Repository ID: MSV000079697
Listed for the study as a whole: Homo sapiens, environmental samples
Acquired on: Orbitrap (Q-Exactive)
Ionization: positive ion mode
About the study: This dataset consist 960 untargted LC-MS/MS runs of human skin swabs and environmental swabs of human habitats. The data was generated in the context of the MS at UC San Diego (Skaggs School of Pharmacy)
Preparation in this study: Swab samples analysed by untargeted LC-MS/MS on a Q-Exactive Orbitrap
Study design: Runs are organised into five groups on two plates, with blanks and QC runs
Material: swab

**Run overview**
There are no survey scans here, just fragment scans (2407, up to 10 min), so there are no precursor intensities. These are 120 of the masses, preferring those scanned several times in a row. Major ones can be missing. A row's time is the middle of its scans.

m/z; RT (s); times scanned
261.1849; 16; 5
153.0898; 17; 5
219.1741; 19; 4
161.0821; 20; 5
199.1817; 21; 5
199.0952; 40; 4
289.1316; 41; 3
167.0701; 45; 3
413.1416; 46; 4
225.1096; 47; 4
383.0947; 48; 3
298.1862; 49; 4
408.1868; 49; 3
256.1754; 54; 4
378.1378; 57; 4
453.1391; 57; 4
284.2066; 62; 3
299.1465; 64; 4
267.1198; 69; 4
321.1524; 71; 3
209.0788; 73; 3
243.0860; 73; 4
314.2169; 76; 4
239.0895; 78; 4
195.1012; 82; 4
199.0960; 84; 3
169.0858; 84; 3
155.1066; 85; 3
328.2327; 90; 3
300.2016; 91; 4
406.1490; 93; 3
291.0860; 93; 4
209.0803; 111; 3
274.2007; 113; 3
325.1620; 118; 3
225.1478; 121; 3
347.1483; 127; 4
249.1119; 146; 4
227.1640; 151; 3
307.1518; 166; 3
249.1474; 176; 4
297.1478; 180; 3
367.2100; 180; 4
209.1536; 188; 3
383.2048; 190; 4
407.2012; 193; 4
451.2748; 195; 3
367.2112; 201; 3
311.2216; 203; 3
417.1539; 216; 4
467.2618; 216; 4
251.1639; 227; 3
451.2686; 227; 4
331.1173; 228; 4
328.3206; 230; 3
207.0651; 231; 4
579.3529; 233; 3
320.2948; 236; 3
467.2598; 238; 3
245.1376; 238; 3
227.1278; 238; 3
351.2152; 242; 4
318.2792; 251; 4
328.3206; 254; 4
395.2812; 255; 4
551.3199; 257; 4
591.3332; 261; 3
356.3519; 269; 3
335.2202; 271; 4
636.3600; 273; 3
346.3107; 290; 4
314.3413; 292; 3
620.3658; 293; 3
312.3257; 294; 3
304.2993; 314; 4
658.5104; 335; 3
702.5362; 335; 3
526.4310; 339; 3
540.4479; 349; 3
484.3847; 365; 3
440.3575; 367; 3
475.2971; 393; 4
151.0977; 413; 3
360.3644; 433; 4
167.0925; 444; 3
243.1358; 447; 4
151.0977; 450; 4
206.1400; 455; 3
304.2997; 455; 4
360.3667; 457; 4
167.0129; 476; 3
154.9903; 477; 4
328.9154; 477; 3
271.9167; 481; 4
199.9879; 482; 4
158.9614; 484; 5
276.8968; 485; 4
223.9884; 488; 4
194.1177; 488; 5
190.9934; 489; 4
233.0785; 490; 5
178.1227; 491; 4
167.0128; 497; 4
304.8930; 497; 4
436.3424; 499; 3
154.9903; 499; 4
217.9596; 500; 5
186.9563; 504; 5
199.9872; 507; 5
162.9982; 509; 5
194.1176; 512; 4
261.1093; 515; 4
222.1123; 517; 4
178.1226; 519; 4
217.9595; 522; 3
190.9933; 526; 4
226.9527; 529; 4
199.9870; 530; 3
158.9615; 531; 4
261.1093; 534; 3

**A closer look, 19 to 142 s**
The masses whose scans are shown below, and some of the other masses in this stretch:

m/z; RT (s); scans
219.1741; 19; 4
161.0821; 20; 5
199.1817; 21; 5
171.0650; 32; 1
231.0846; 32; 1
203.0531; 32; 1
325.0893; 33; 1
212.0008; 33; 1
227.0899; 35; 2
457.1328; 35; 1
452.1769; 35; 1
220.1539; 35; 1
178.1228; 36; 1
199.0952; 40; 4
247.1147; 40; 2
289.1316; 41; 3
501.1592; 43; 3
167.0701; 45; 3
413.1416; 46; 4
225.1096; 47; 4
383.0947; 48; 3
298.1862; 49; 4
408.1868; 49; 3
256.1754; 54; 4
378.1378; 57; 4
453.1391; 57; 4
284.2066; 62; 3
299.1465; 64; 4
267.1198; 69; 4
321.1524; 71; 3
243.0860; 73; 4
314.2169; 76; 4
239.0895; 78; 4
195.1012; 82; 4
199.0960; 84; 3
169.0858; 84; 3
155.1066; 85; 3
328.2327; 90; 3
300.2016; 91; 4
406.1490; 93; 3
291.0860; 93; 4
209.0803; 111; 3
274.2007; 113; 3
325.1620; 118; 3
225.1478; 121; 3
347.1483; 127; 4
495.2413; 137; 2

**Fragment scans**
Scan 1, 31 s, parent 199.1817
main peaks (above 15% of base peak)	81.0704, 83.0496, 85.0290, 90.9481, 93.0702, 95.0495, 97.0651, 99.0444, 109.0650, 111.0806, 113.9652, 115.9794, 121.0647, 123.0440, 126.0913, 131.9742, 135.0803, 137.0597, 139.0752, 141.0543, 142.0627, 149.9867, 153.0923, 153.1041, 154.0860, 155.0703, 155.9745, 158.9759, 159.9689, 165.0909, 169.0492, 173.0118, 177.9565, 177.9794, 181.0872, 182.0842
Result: Likely inorganic or metal-containing ion. This scan alone may not settle the call. (p = 0.78)

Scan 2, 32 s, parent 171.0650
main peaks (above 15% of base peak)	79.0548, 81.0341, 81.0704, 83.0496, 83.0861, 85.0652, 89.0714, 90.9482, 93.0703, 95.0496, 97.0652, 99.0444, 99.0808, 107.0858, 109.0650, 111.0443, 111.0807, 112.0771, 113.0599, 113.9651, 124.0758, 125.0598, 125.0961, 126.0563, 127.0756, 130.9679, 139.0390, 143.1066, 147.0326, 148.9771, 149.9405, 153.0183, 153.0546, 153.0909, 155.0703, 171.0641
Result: C8H11O4+; most likely C8H10O4 as [M+H]+. No structure assigned. (p = 0.79).
Peak assignments:
- 79.0548: C6H7+ loss of C2H4O4
- 81.0341: C5H5O+ loss of C3H6O3
- 81.0704: C6H9+ loss of C2H2O4
- 83.0496: C5H7O+ loss of C3H4O3
- 83.0861: C6H11+ loss of C2O4
- 85.0652: C5H9O+ loss of C3H2O3
- 93.0703: C7H9+ loss of CH2O4
- 95.0496: C6H7O+ loss of C2H4O3
- 97.0652: C6H9O+ loss of C2H2O3
- 99.0444: C5H7O2+ loss of C3H4O2
- 99.0808: C6H11O+ loss of C2O3
- 109.0650: C7H9O+ loss of CH2O3
- 111.0443: C6H7O2+ loss of C2H4O2
- 113.0599: C6H9O2+ loss of C2H2O2
- 125.0598: C7H9O2+ loss of CH2O2
- 127.0756: C7H11O2+ loss of CO2
- 139.0390: C7H7O3+ loss of CH4O
- 153.0546: C8H9O3+ loss of H2O
- 171.0641: C8H11O4+ precursor

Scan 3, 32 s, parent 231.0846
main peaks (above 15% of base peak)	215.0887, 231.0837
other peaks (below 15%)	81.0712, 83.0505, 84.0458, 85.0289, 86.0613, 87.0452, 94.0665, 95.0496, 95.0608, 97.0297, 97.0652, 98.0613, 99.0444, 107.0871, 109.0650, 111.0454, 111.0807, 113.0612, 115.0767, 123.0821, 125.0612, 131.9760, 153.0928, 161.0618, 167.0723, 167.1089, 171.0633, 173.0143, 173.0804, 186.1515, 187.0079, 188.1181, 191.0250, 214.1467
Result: Best ion formula, uncertain: C8H16NaO6+. Another ion of the same compound would help confirm this.

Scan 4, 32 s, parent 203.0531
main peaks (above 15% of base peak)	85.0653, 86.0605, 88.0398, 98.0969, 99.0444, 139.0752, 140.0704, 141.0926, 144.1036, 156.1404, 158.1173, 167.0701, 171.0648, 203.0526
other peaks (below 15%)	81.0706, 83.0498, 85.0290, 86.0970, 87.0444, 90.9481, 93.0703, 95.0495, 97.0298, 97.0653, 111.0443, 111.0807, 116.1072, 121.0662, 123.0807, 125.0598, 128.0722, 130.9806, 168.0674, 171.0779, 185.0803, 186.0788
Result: Best ion formula, uncertain: C7H8N4NaO2+. Another ion of the same compound would help confirm this.

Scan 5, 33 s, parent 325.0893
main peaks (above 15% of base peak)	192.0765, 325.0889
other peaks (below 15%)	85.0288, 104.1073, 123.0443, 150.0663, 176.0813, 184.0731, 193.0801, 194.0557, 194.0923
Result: Best ion formula, uncertain: C13H18NaO8+. (p = 0.85).
Peak assignments:
- 85.0288: C4H5O2+
- 123.0443: C7H7O2+
- 325.0889: C13H18NaO8+ precursor

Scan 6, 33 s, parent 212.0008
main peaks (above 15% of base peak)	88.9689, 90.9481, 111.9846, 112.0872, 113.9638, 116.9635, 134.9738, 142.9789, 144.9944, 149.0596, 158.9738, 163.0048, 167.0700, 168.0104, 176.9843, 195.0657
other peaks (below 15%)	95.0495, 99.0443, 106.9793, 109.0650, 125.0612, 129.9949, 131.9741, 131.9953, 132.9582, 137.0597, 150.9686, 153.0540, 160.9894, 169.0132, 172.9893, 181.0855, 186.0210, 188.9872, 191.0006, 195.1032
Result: Likely iron adduct ion: FeC7H10NO3+. (p = 0.93)

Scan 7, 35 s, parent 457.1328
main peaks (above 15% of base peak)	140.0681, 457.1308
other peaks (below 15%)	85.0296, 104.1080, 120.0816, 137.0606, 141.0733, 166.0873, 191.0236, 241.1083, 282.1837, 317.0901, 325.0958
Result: Best ion formula, uncertain: C18H26NaO12+. Another ion of the same compound would help confirm this.

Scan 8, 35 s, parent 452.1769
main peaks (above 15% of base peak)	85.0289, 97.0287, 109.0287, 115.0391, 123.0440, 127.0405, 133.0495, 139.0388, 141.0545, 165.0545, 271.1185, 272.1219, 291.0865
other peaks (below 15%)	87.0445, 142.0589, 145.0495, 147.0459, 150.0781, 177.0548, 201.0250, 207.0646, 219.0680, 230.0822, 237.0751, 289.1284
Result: [M+NH4]+ of C18H26O12; a weak lead is COc1cc(OC2OC(COC3OCC(O)(CO)C3O)C(O)C(O)C2O)ccc1O or something close to it. (p = 0.51).
Peak assignments:
- 85.0289: C4H5O2+
- 87.0445: C4H7O2+
- 97.0287: C5H5O2+
- 109.0287: C6H5O2+
- 115.0391: C5H7O3+
- 123.0440: C7H7O2+
- 133.0495: C5H9O4+
- 139.0388: C7H7O3+
- 141.0545: C7H9O3+
- 145.0495: C6H9O4+
- 165.0545: C9H9O3+
- 177.0548: C10H9O3+
- 207.0646: C11H11O4+
- 237.0751: C12H13O5+
- 271.1185: C13H19O6+
- 289.1284: C13H21O7+
- 291.0865: C15H15O6+

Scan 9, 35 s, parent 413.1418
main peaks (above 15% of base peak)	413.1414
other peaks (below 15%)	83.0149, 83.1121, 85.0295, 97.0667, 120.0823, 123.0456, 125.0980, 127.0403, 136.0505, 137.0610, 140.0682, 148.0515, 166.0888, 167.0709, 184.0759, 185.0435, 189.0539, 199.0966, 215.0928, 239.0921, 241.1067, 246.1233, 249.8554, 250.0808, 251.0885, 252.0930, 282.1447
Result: Losses from the precursor: C6H10O5 to 251.0885. Small ions: 167.0709 C9H11O3+.

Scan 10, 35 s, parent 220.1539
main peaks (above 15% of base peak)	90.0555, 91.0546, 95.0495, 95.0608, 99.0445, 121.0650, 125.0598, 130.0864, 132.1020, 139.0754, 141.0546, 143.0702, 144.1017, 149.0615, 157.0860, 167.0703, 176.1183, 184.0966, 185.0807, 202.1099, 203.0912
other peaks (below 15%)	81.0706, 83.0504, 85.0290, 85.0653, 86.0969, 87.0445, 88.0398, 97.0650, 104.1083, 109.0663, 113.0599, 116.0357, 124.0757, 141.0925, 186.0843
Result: Best ion formula, uncertain: C10H22NO4+. This scan alone may not settle the call. (p = 0.76).
Peak assignments:
- 81.0706: C6H9+
- 85.0290: C4H5O2+
- 85.0653: C5H9O+
- 87.0445: C4H7O2+
- 91.0546: C7H7+
- 95.0495: C6H7O+
- 97.0650: C6H9O+
- 99.0445: C5H7O2+
- 113.0599: C6H9O2+
- 121.0650: C8H9O+
- 125.0598: C7H9O2+
- 139.0754: C8H11O2+
- 143.0702: C7H11O3+
- 157.0860: C8H13O3+

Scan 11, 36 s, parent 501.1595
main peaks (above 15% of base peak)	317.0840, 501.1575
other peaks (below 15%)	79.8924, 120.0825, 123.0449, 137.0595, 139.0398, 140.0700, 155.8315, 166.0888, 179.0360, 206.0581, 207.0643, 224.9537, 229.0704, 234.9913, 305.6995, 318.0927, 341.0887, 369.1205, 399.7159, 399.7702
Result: [M+Na]+ of C20H30O13; a weak lead is COc1cc(OC)c(OC2OC(COC3OCC(O)(CO)C3O)C(O)C(O)C2O)c(OC)c1 or something close to it. (p = 0.50). Class: Organooxygen compounds.
Peak assignments:
- 123.0449: C7H7O2+
- 137.0595: C8H9O2+
- 139.0398: C7H7O3+
- 206.0581: C11H10O4+•
- 229.0704: C10H13O6+
- 317.0840: C11H18NaO9+
- 501.1575: C20H30NaO13+ precursor

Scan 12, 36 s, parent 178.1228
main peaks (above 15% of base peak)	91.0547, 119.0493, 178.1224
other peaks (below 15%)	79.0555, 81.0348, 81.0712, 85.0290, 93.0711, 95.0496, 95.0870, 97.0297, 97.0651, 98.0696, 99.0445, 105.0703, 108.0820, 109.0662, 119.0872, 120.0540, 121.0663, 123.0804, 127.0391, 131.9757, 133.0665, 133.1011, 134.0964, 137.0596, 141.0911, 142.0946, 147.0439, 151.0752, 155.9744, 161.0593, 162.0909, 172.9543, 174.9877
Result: Best ion formula, uncertain: C11H16NO+. (p = 0.81).
Peak assignments:
- 91.0547: C7H7+ loss of C4H9NO
- 95.0496: C6H7O+ loss of C5H9N
- 97.0651: C6H9O+ loss of C5H7N
- 105.0703: C8H9+ loss of C3H7NO
- 119.0493: C8H7O+ loss of C3H9N
- 133.1011: C10H13+ loss of CH3NO
- 134.0964: C9H12N+ loss of C2H4O
- 162.0909: C10H12NO+ loss of CH4
- 178.1224: C11H16NO+ precursor

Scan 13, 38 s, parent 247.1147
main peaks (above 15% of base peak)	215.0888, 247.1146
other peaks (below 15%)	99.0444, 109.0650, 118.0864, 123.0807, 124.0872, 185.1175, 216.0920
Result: Best ion formula, uncertain: C9H20NaO6+. This scan alone may not settle the call. (p = 0.75).
Peak assignments:
- 109.0650: C7H9O+
- 215.0888: C8H16NaO5+ loss of CH4O
- 247.1146: C9H20NaO6+ precursor

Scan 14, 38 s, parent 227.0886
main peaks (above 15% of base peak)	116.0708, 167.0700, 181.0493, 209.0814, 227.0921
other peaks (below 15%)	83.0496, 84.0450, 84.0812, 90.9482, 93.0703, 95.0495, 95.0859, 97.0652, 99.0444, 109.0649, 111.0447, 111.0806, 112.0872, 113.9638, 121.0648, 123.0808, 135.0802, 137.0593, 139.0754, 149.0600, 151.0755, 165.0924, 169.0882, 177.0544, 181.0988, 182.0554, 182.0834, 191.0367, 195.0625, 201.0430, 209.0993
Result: Losses from the precursor: CH4O to 195.0625. Small ions: 111.0806 C7H11O+, 99.0444 C5H7O2+, 97.0652 C6H9O+, 95.0859 C7H11+, 83.0496 C5H7O+.

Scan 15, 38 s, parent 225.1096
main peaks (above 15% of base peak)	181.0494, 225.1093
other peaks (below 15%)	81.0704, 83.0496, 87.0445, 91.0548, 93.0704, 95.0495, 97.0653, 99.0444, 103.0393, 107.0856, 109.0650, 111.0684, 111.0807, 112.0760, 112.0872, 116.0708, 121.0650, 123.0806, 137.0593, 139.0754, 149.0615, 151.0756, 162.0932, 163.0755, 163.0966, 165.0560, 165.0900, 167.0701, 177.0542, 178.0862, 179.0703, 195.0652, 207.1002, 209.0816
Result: C10H18NaO4+; most likely C10H18O4 as [M+Na]+. No structure assigned.

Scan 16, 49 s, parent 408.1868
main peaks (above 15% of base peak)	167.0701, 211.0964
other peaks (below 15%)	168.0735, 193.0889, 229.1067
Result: [M+NH4]+ of C17H26O10; a weak lead is COc1cc(CC(O)CO)cc(OC)c1OC1OC(CO)C(O)C(O)C1O or something close to it. (p = 0.53).
Peak assignments:
- 167.0701: C9H11O3+
- 211.0964: C11H15O4+
- 229.1067: C11H17O5+

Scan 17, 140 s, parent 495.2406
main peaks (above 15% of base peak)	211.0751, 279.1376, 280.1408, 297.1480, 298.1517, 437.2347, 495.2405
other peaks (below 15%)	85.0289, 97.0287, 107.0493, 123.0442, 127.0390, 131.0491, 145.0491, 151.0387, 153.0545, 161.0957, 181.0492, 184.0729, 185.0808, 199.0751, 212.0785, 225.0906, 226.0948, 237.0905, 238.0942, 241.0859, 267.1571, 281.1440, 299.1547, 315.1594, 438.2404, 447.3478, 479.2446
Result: The ion is C25H36NO9+. The selected precursor is its M+1 isotope peak.

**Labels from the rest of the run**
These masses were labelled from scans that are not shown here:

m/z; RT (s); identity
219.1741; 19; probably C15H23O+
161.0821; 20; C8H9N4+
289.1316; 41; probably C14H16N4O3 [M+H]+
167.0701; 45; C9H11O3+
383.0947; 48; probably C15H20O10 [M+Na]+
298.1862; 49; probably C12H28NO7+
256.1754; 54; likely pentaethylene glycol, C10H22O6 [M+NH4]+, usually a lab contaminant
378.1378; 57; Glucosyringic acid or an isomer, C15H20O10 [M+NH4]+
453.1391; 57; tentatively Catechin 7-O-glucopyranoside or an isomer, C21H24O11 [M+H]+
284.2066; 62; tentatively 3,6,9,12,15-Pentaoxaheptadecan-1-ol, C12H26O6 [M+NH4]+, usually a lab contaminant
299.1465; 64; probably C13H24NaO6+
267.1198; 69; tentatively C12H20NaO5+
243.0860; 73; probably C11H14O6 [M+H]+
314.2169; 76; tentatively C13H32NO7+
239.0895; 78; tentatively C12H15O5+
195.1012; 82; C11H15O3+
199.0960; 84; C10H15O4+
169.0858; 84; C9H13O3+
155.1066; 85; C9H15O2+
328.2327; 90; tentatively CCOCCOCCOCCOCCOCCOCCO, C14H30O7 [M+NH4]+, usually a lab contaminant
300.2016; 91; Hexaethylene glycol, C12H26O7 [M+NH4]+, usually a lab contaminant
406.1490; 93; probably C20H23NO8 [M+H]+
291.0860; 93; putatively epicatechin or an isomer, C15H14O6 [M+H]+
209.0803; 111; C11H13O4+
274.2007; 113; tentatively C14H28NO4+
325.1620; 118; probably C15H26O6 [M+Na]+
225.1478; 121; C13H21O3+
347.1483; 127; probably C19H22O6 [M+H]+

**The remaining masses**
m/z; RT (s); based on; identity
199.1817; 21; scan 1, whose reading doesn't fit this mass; unknown
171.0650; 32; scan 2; probably C8H10O4 [M+H]+
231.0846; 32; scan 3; tentatively C8H16NaO6+
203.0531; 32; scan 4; tentatively C7H8N4NaO2+
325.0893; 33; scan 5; tentatively C13H18NaO8+
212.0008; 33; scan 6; probably an iron adduct ion
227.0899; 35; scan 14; unknown
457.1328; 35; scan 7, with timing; probably [M+Na]+ of the molecule that gives 452.1769 (C18H26O12)
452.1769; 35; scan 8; tentatively COc1cc(OC2OC(COC3OCC(O)(CO)C3O)C(O)C(O)C2O)ccc1O or an isomer, C18H26O12 [M+NH4]+
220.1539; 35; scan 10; tentatively C10H22NO4+
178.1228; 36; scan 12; tentatively C11H16NO+
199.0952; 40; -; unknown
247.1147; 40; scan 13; tentatively C9H20NaO6+
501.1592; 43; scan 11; tentatively COc1cc(OC)c(OC2OC(COC3OCC(O)(CO)C3O)C(O)C(O)C2O)c(OC)c1 or an isomer, C20H30O13 [M+Na]+
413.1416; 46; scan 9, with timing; probably [M+Na]+ of the molecule that gives 408.1868 (tentatively COc1cc(CC(O)CO)cc(OC)c1OC1OC(CO)C(O)C(O)C1O or an isomer)
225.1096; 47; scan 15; probably C10H18O4 [M+Na]+
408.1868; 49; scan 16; tentatively COc1cc(CC(O)CO)cc(OC)c1OC1OC(CO)C(O)C(O)C1O or an isomer, C17H26O10 [M+NH4]+
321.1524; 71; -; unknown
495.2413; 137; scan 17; perhaps an isotope peak of C25H36NO9+

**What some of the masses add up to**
- At 35 s, 2 masses probably come from one molecule, tentatively COc1cc(OC2OC(COC3OCC(O)(CO)C3O)C(O)C(O)C2O)ccc1O or an isomer (C18H26O12): 452.1769 [M+NH4]+ and 457.1328 [M+Na]+.
- At 49 s, 2 masses probably come from one molecule, tentatively COc1cc(CC(O)CO)cc(OC)c1OC1OC(CO)C(O)C(O)C1O or an isomer (C17H26O10): 408.1868 [M+NH4]+ and 413.1416 [M+Na]+.